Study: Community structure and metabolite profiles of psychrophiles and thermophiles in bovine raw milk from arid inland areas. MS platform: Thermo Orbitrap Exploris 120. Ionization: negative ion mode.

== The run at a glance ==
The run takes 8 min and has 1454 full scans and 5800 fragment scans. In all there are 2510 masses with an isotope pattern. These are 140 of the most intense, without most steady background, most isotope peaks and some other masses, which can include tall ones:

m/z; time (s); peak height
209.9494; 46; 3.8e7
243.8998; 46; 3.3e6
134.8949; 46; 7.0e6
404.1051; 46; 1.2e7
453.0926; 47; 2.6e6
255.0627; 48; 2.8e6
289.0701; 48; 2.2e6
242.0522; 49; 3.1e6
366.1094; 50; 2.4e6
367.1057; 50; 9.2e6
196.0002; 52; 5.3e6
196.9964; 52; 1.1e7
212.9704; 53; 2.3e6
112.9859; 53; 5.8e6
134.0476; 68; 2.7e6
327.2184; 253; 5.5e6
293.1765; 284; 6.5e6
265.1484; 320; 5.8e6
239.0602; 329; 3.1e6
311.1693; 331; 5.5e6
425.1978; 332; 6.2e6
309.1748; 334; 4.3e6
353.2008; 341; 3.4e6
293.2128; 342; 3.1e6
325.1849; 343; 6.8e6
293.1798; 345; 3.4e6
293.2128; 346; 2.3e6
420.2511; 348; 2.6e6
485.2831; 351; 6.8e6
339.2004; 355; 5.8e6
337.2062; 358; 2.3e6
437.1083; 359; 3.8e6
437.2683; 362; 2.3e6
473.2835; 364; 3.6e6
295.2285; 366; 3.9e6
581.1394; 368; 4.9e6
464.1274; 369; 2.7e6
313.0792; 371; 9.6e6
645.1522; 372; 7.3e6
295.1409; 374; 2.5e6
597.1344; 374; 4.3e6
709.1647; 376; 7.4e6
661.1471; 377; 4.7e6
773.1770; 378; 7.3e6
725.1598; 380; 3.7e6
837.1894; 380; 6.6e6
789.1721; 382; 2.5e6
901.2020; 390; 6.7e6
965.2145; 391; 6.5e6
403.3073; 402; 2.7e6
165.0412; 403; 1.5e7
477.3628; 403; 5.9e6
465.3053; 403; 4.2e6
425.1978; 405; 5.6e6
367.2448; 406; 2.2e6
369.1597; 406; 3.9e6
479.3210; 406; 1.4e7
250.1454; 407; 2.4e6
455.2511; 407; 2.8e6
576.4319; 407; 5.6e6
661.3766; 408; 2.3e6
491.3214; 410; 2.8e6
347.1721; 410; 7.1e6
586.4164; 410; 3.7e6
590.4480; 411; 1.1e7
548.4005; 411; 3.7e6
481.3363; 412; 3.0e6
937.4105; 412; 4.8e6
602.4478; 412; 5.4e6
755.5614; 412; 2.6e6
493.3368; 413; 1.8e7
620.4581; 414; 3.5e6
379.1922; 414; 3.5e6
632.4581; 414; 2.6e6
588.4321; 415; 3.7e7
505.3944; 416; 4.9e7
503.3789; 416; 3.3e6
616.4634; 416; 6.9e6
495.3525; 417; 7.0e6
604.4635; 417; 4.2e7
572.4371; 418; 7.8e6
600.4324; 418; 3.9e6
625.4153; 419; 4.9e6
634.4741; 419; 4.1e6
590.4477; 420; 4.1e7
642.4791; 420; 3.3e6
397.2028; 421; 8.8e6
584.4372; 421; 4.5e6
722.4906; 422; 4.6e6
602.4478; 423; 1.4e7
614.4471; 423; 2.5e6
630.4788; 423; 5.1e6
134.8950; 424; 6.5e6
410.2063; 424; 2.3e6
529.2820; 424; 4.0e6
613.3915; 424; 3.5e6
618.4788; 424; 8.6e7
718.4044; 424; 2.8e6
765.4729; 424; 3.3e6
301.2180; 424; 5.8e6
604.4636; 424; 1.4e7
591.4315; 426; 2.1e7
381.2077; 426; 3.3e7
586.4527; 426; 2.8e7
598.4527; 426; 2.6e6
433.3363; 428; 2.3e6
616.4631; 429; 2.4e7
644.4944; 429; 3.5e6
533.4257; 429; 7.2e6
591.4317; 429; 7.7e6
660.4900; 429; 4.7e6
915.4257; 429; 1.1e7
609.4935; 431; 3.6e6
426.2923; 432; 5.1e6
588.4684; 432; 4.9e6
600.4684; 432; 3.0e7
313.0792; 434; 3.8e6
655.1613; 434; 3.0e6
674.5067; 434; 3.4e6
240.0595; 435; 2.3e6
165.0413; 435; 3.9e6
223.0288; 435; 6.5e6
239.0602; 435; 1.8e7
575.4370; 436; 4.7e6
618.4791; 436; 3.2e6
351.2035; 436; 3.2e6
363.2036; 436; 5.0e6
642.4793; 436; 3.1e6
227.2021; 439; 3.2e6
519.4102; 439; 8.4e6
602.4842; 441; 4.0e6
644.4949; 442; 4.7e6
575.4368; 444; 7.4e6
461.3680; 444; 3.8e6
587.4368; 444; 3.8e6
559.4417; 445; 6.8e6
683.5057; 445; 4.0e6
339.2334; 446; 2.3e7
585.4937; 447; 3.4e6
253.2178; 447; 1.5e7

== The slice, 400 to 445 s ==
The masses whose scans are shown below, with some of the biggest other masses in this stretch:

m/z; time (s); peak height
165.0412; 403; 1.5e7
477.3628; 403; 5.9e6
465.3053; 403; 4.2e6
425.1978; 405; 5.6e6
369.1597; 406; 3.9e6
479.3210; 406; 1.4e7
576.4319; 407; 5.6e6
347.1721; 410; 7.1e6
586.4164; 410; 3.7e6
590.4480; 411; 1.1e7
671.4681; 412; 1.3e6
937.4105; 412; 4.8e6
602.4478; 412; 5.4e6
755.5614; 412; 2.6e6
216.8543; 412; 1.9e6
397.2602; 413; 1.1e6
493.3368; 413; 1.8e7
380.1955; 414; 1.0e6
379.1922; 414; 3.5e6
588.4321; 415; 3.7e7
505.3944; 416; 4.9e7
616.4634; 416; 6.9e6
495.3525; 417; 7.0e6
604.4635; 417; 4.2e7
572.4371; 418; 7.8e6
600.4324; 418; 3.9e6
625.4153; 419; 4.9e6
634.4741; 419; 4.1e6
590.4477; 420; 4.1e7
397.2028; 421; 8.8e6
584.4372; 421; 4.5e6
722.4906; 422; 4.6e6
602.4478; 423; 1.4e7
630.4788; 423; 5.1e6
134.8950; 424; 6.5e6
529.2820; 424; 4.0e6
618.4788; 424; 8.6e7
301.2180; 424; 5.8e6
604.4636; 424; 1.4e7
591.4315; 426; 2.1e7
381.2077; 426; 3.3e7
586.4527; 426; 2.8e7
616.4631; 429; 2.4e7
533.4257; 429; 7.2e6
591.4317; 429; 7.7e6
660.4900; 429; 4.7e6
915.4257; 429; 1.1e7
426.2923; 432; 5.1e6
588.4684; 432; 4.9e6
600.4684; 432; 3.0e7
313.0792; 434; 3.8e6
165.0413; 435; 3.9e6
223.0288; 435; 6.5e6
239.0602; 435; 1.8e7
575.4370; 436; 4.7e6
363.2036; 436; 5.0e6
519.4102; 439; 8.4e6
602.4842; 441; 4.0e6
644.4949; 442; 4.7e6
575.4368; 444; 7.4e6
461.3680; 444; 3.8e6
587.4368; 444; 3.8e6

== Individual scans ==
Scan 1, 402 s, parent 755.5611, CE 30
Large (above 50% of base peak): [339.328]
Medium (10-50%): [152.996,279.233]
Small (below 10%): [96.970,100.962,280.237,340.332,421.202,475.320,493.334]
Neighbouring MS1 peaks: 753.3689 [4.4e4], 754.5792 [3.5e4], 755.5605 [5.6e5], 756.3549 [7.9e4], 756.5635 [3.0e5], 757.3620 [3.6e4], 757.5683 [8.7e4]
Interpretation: Level 3: PA 18:2_22:0 | C43H81O8P | [M-H]-.
Peaks:
- 152.996 C3H6O5P-
- 279.233 C18H31O2-
- 339.328 C22H43O2-
- 475.320 C25H48O6P-

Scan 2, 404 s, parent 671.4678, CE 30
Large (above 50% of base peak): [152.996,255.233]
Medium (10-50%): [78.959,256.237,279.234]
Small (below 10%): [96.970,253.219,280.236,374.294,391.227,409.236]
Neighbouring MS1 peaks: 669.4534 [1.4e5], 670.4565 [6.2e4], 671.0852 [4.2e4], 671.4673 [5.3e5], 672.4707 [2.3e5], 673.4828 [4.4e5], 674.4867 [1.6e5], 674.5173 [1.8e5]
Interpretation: PA 16:0_18:2, C37H69O8P, [M-H]-; phosphatidic acid by its class-specific fragments. Chain lengths come from the fragments; sn-positions and double-bond positions are open.
Peaks:
- 78.959 O3P-
- 152.996 C3H6O5P-
- 255.233 C16H31O2-
- 279.234 C18H31O2-
- 391.227 C19H36O6P-
- 409.236 C19H38O7P-

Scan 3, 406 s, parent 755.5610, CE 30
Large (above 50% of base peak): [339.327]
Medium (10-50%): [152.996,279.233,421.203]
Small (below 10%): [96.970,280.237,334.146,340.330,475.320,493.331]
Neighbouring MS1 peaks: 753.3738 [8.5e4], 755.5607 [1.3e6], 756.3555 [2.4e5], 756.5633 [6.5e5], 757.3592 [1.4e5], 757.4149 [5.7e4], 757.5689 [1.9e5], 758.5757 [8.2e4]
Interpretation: Lipid: PA 18:2_22:0 (C43H81O8P, [M-H]-).
Peaks:
- 152.996 C3H6O5P-
- 279.233 C18H31O2-
- 339.327 C22H43O2-
- 475.320 C25H48O6P-
- 493.331 C25H50O7P-

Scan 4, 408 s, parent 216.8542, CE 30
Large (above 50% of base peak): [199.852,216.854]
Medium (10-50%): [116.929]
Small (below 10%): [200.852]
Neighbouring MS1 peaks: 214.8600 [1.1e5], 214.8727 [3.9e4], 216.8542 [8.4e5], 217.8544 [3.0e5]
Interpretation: Reads as inorganic or metal-containing ion. Confidence 0.80.

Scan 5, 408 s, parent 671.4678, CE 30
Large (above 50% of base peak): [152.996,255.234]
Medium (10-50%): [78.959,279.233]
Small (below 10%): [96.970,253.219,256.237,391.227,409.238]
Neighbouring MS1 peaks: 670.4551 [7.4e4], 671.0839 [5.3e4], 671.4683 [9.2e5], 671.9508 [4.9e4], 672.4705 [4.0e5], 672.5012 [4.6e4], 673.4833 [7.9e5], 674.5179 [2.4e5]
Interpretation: phosphatidic acid; PA 16:0_18:2; C37H69O8P; [M-H]-.
Peaks:
- 78.959 O3P-
- 152.996 C3H6O5P-
- 255.234 C16H31O2-
- 279.233 C18H31O2-
- 391.227 C19H36O6P-
- 409.238 C19H38O7P-

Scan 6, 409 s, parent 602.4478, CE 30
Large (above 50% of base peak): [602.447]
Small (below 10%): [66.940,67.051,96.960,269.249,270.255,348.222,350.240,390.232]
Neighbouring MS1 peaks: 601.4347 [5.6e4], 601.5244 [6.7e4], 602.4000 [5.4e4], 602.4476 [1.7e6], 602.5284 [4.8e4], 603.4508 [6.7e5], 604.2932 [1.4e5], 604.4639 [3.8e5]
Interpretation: Ion formula probably C33H64NO6S-. Confidence 0.68.
Peaks:
- 96.960 HO4S-
- 269.249 C17H33O2-
- 348.222 C17H34NO4S-
- 390.232 C19H36NO5S-
- 602.447 precursor
Structure candidates for C33H65NO6S [M-H]-, most likely first:
- CCCCCCCCCCCC=CC(O)C(CS(=O)(=O)O)NC(=O)C(O)CCCCCCCCCCCCCCC 12%
- CCCCCCCCCCCCCCCCC=CC(O)C(CS(=O)(=O)O)NC(=O)C(O)CCCCCCCCCC 3%
- CCCCCCCCCCC=CC(O)C(CS(=O)(=O)O)NC(=O)C(O)CCCCCCCCCCCCCCCC 3%
- other 82%

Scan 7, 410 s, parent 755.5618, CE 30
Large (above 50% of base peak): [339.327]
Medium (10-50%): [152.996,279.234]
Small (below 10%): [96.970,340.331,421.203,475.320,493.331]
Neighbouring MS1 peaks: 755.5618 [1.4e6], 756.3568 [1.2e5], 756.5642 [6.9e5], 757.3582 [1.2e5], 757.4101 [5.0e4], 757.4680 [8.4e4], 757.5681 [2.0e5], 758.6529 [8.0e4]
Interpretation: The fragments point to phosphatidic acid: PA 18:2_22:0, C43H81O8P, [M-H]-.
Peaks:
- 152.996 C3H6O5P-
- 279.234 C18H31O2-
- 339.327 C22H43O2-
- 475.320 C25H48O6P-
- 493.331 C25H50O7P-

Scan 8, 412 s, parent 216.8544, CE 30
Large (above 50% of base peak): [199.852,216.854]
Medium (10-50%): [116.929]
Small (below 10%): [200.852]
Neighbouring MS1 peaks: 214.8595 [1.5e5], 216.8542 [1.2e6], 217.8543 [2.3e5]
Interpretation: Reads as inorganic or metal-containing ion. Confidence 0.80.

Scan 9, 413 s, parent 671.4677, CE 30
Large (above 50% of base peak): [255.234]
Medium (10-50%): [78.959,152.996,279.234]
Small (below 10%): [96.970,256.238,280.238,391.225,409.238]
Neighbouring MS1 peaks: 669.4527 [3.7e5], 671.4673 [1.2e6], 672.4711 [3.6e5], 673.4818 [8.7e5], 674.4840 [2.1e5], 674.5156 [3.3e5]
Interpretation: Lipid: PA 16:0_18:2 (C37H69O8P, [M-H]-).
Peaks:
- 78.959 O3P-
- 152.996 C3H6O5P-
- 255.234 C16H31O2-
- 279.234 C18H31O2-
- 391.225 C19H36O6P-
- 409.238 C19H38O7P-

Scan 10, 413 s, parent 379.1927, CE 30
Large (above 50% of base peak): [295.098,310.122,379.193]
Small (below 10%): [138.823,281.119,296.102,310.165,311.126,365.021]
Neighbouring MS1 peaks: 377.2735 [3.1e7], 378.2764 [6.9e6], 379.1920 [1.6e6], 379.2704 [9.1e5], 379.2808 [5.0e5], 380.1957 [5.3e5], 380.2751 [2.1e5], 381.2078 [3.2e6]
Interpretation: C24H27O4-; most likely C24H28O4 as [M-H]-. No structure assigned. Confidence 1.00.
Peaks:
- 281.119 C18H17O3- (loss of C6H10O)
- 295.098 C18H15O4- (loss of C6H12)
- 310.122 C19H18O4-•
- 379.193 precursor
Structure candidates for C24H28O4 [M-H]-, most likely first:
- CC(C)=CCC1(CC=C(C)C)C(O)=C(C)C(=O)C(C(=O)c2ccccc2)=C1O 10%
- CC(C)=CCC12CC(C)C(C)(C)C(C(=O)C(=C(O)c3ccccc3)C1=O)C2=O 8%
- Ponfolin, C=CC(C)(C)Oc1c2c(c(C(C)(C)C=C)c3oc(=O)ccc13)OC(C)(C)C=C2 6%
- COC1=C2C(=O)CCC(CC=C(C)C)(CC=C(C)COc3ccccc31)C2=O 5%
- other 71%

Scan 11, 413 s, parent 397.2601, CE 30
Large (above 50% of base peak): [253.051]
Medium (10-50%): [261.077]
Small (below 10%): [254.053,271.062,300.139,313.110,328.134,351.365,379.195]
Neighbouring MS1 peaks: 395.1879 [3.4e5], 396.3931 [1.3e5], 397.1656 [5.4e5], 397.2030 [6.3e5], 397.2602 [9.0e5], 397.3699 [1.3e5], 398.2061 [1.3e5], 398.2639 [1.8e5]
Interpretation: Ion formula probably C22H37O6-. Much of the strong signal is not assigned to this ion. The spectrum may be mixed.

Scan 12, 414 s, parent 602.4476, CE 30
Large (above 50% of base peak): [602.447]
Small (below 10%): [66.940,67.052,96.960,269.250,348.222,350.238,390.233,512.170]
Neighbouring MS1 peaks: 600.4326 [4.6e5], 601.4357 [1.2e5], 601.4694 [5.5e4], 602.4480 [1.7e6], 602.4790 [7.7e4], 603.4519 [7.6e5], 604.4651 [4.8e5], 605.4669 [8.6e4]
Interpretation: Ion formula probably C33H64NO6S-. Confidence 0.68.
Peaks:
- 96.960 HO4S-
- 269.250 C17H33O2-
- 348.222 C17H34NO4S-
- 350.238 C17H36NO4S-
- 390.233 C19H36NO5S-
- 602.447 precursor
Structure candidates for C33H65NO6S [M-H]-, most likely first:
- CCCCCCCCCCCC=CC(O)C(CS(=O)(=O)O)NC(=O)C(O)CCCCCCCCCCCCCCC 12%
- CCCCCCCCCCCCCCCCC=CC(O)C(CS(=O)(=O)O)NC(=O)C(O)CCCCCCCCCC 3%
- CCCCCCCCCCC=CC(O)C(CS(=O)(=O)O)NC(=O)C(O)CCCCCCCCCCCCCCCC 3%
- other 82%

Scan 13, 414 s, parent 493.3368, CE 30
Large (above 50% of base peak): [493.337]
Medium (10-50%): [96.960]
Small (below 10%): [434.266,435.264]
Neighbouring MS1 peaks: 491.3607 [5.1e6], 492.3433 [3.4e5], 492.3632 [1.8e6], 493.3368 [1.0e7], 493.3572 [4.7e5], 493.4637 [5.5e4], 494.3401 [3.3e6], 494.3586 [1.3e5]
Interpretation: [M-H]- of C29H50O4S; probably beta-Sitosteryl sulfate, CCC(CCC(C)C1CCC2C3CC=C4CC(OS(=O)(=O)O)CCC4(C)C3CCC12C)C(C)C or a near isomer. Confidence 0.81. Likely class: Steroids and steroid derivatives.
Peaks:
- 96.960 HO4S-
- 493.337 precursor
Structure candidates for C29H50O4S [M-H]-, most likely first:
- beta-Sitosteryl sulfate, CCC(CCC(C)C1CCC2C3CC=C4CC(OS(=O)(=O)O)CCC4(C)C3CCC12C)C(C)C 40%
- CCC(CCC(C)C1CCC2C3=CCC4CC(OS(=O)(=O)O)CCC4(C)C3CCC21C)C(C)C 13%
- CC(C)CCCC(C)C1CCC2(C)C3CC=C4CC(OS(=O)(=O)O)CCC4(C)C3(C)CCC12C 7%
- CCC(CCC(C)C1CCC2C3C=CC4CC(OS(=O)(=O)O)CCC4(C)C3CCC12C)C(C)C 5%
- other 35%

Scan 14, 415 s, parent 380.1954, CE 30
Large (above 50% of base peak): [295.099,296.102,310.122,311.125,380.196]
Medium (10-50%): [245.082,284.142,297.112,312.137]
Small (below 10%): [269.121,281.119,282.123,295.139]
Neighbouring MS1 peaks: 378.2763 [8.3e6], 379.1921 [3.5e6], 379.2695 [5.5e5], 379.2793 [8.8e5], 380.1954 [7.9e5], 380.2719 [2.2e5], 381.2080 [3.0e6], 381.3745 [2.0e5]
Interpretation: C24H27O4-; most likely C24H28O4 as [M-H]-. No structure assigned. What was isolated is the M+1 isotope of that ion. Confidence 0.91.

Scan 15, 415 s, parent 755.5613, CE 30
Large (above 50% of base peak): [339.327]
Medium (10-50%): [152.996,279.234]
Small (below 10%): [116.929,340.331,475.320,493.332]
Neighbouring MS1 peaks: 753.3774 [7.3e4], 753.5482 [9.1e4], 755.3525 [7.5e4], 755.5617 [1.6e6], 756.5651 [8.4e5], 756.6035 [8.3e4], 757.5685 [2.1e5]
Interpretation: Level 3: PA 18:2_22:0 | C43H81O8P | [M-H]-.
Peaks:
- 152.996 C3H6O5P-
- 279.234 C18H31O2-
- 339.327 C22H43O2-
- 475.320 C25H48O6P-
- 493.332 C25H50O7P-

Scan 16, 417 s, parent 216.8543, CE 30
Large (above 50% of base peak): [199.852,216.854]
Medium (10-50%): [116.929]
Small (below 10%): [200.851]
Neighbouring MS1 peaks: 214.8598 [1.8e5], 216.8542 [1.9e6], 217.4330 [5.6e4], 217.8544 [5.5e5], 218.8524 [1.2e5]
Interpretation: Reads as inorganic or metal-containing ion. Confidence 0.80.

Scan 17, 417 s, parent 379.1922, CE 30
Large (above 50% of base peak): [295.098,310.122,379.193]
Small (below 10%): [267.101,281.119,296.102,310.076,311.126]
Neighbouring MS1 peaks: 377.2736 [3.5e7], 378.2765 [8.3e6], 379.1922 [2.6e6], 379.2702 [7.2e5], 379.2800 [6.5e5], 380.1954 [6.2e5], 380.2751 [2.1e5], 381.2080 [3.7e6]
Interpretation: C24H27O4-; most likely C24H28O4 as [M-H]-. No structure assigned. Confidence 1.00.
Peaks:
- 281.119 C18H17O3- (loss of C6H10O)
- 295.098 C18H15O4- (loss of C6H12)
- 310.122 C19H18O4-•
- 379.193 precursor
Structure candidates for C24H28O4 [M-H]-, most likely first:
- CC(C)=CCC1(CC=C(C)C)C(O)=C(C)C(=O)C(C(=O)c2ccccc2)=C1O 10%
- CC(C)=CCC12CC(C)C(C)(C)C(C(=O)C(=C(O)c3ccccc3)C1=O)C2=O 8%
- Ponfolin, C=CC(C)(C)Oc1c2c(c(C(C)(C)C=C)c3oc(=O)ccc13)OC(C)(C)C=C2 6%
- COC1=C2C(=O)CCC(CC=C(C)C)(CC=C(C)COc3ccccc31)C2=O 5%
- other 71%

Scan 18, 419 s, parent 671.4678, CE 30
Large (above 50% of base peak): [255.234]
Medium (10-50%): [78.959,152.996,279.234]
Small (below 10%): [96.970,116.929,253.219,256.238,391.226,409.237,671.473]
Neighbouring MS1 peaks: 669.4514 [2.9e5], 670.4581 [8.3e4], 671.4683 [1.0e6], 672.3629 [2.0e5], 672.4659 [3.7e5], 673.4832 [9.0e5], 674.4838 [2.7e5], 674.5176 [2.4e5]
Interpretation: The fragments point to phosphatidic acid: PA 16:0_18:2, C37H69O8P, [M-H]-. Double-bond positions are not determined.
Peaks:
- 78.959 O3P-
- 152.996 C3H6O5P-
- 255.234 C16H31O2-
- 279.234 C18H31O2-
- 391.226 C19H36O6P-
- 409.237 C19H38O7P-
- 671.473 precursor

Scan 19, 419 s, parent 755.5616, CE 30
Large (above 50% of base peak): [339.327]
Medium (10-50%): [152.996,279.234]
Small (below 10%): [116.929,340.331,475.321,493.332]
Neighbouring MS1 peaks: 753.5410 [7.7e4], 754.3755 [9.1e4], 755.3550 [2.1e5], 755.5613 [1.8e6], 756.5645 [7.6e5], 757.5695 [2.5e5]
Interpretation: [M-H]- of PA 18:2_22:0, C43H81O8P (rule-based lipid annotation).
Peaks:
- 152.996 C3H6O5P-
- 279.234 C18H31O2-
- 339.327 C22H43O2-
- 475.321 C25H48O6P-
- 493.332 C25H50O7P-

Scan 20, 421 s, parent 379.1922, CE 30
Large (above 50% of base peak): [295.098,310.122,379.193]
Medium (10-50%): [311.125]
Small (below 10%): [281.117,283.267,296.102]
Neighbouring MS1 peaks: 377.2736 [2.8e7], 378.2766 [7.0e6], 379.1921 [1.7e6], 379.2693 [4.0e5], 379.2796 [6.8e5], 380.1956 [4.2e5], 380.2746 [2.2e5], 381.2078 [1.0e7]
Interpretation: C24H27O4-; most likely C24H28O4 as [M-H]-. No structure assigned. Confidence 1.00.
Peaks:
- 295.098 C18H15O4- (loss of C6H12)
- 310.122 C19H18O4-•
- 379.193 precursor
Structure candidates for C24H28O4 [M-H]-, most likely first:
- CC(C)=CCC1(CC=C(C)C)C(O)=C(C)C(=O)C(C(=O)c2ccccc2)=C1O 10%
- CC(C)=CCC12CC(C)C(C)(C)C(C(=O)C(=C(O)c3ccccc3)C1=O)C2=O 8%
- Ponfolin, C=CC(C)(C)Oc1c2c(c(C(C)(C)C=C)c3oc(=O)ccc13)OC(C)(C)C=C2 6%
- COC1=C2C(=O)CCC(CC=C(C)C)(CC=C(C)COc3ccccc31)C2=O 5%
- other 71%

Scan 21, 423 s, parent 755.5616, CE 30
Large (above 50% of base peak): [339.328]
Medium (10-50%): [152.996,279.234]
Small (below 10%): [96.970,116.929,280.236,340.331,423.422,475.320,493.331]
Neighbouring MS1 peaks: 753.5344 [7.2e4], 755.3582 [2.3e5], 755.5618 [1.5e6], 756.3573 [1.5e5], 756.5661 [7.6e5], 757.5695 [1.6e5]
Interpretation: PA 18:2_22:0, C43H81O8P, [M-H]-; phosphatidic acid by its class-specific fragments.
Peaks:
- 152.996 C3H6O5P-
- 279.234 C18H31O2-
- 339.328 C22H43O2-
- 475.320 C25H48O6P-
- 493.331 C25H50O7P-

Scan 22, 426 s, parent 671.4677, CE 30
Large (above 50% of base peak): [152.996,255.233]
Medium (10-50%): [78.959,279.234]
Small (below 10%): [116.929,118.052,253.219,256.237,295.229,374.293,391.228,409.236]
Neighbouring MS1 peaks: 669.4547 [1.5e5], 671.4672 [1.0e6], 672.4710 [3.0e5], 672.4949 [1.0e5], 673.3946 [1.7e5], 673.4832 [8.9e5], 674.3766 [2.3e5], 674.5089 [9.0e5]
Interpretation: [M-H]- of PA 16:0_18:2, C37H69O8P (rule-based lipid annotation).
Peaks:
- 78.959 O3P-
- 152.996 C3H6O5P-
- 255.233 C16H31O2-
- 279.234 C18H31O2-
- 391.228 C19H36O6P-
- 409.236 C19H38O7P-

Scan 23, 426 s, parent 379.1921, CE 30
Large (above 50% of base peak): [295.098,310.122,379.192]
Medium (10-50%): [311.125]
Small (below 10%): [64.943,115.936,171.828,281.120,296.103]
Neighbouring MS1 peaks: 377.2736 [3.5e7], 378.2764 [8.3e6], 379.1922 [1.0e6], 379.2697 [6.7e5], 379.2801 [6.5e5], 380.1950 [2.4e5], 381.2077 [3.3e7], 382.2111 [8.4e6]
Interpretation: C24H27O4-; most likely C24H28O4 as [M-H]-. No structure assigned. Confidence 1.00.
Peaks:
- 295.098 C18H15O4- (loss of C6H12)
- 310.122 C19H18O4-•
- 379.192 precursor
Structure candidates for C24H28O4 [M-H]-, most likely first:
- CC(C)=CCC1(CC=C(C)C)C(O)=C(C)C(=O)C(C(=O)c2ccccc2)=C1O 10%
- CC(C)=CCC12CC(C)C(C)(C)C(C(=O)C(=C(O)c3ccccc3)C1=O)C2=O 8%
- Ponfolin, C=CC(C)(C)Oc1c2c(c(C(C)(C)C=C)c3oc(=O)ccc13)OC(C)(C)C=C2 6%
- COC1=C2C(=O)CCC(CC=C(C)C)(CC=C(C)COc3ccccc31)C2=O 5%
- other 71%

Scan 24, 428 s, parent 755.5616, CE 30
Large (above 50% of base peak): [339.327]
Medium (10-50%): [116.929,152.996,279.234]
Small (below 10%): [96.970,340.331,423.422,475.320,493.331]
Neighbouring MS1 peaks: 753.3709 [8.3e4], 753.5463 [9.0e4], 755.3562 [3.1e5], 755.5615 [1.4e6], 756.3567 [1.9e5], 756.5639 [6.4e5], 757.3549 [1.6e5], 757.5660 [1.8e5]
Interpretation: PA 18:2_22:0, C43H81O8P, [M-H]-; phosphatidic acid by its class-specific fragments.
Peaks:
- 152.996 C3H6O5P-
- 279.234 C18H31O2-
- 339.327 C22H43O2-
- 475.320 C25H48O6P-
- 493.331 C25H50O7P-

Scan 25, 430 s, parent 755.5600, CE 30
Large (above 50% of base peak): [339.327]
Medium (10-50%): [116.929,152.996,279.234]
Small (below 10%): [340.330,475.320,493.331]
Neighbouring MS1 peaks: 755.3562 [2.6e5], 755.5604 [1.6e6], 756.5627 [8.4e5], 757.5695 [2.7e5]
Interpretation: Lipid: PA 18:2_22:0 (C43H81O8P, [M-H]-).
Peaks:
- 152.996 C3H6O5P-
- 279.234 C18H31O2-
- 339.327 C22H43O2-
- 475.320 C25H48O6P-
- 493.331 C25H50O7P-

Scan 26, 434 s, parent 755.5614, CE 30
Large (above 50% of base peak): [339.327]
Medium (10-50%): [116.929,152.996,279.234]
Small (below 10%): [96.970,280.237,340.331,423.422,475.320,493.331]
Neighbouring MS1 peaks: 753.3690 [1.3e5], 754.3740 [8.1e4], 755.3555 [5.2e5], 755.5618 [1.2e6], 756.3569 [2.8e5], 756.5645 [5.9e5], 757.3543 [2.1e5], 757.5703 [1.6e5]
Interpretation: Fragments are those of a phosphatidic acid. Mass fits PA 18:2_22:0, C43H81O8P, as [M-H]-.
Peaks:
- 152.996 C3H6O5P-
- 279.234 C18H31O2-
- 339.327 C22H43O2-
- 475.320 C25H48O6P-
- 493.331 C25H50O7P-

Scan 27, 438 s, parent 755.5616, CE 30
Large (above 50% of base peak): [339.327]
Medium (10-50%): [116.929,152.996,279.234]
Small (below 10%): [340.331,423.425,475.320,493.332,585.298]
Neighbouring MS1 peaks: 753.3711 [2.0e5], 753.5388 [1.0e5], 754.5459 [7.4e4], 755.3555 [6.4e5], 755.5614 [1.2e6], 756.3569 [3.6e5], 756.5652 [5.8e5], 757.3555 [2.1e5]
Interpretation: phosphatidic acid; PA 18:2_22:0; C43H81O8P; [M-H]-.
Peaks:
- 152.996 C3H6O5P-
- 279.234 C18H31O2-
- 339.327 C22H43O2-
- 475.320 C25H48O6P-
- 493.332 C25H50O7P-

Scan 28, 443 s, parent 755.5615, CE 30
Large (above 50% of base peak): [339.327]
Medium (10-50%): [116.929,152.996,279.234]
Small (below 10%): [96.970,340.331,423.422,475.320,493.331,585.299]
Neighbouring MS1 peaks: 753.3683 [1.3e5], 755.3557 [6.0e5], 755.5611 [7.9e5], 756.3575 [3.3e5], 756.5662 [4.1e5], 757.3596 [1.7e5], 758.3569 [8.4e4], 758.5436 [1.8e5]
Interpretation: C43H80O8P-; most likely C43H81O8P as [M-H]-. No structure assigned. Confidence 0.99. Likely class: Glycerophospholipids.
Peaks:
- 152.996 C3H6O5P-
- 279.234 C18H31O2-
- 339.327 C22H43O2-
- 475.320 C25H48O6P-
- 493.331 C25H50O7P-

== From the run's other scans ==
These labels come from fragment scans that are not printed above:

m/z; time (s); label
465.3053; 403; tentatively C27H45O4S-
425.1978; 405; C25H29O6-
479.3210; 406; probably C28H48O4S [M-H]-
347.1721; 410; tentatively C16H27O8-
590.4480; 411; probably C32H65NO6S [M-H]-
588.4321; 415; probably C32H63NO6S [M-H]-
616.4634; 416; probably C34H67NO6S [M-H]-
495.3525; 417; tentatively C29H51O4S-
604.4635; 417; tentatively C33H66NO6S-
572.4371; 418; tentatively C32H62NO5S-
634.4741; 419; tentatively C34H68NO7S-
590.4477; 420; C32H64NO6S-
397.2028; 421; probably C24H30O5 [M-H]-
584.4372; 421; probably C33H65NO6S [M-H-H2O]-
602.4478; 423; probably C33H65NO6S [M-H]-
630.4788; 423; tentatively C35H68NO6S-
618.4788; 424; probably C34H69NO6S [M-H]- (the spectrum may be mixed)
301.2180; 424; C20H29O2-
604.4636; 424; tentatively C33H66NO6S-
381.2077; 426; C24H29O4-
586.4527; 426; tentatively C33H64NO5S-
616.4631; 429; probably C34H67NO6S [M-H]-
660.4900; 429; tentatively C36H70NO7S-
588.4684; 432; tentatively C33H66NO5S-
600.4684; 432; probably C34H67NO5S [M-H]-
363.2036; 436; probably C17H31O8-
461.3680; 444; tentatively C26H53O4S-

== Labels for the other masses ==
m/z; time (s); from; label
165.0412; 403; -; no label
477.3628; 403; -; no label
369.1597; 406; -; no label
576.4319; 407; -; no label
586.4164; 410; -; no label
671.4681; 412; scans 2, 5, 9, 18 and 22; PA 16:0_18:2, C37H69O8P [M-H]-
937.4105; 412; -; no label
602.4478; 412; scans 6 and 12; tentatively C33H64NO6S-
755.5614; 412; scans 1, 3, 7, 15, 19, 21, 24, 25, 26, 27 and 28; PA 18:2_22:0, C43H81O8P [M-H]-
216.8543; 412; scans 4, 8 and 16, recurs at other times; probably an inorganic or metal-containing ion (perhaps background, or a peak's tail)
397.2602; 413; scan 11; tentatively C22H37O6- (the spectrum may be mixed)
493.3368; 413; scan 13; likely beta-Sitosteryl sulfate or an isomer, C29H50O4S [M-H]-
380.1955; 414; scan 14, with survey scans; probably an isotope peak of 379.1922
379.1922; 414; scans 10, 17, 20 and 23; probably C24H28O4 [M-H]-
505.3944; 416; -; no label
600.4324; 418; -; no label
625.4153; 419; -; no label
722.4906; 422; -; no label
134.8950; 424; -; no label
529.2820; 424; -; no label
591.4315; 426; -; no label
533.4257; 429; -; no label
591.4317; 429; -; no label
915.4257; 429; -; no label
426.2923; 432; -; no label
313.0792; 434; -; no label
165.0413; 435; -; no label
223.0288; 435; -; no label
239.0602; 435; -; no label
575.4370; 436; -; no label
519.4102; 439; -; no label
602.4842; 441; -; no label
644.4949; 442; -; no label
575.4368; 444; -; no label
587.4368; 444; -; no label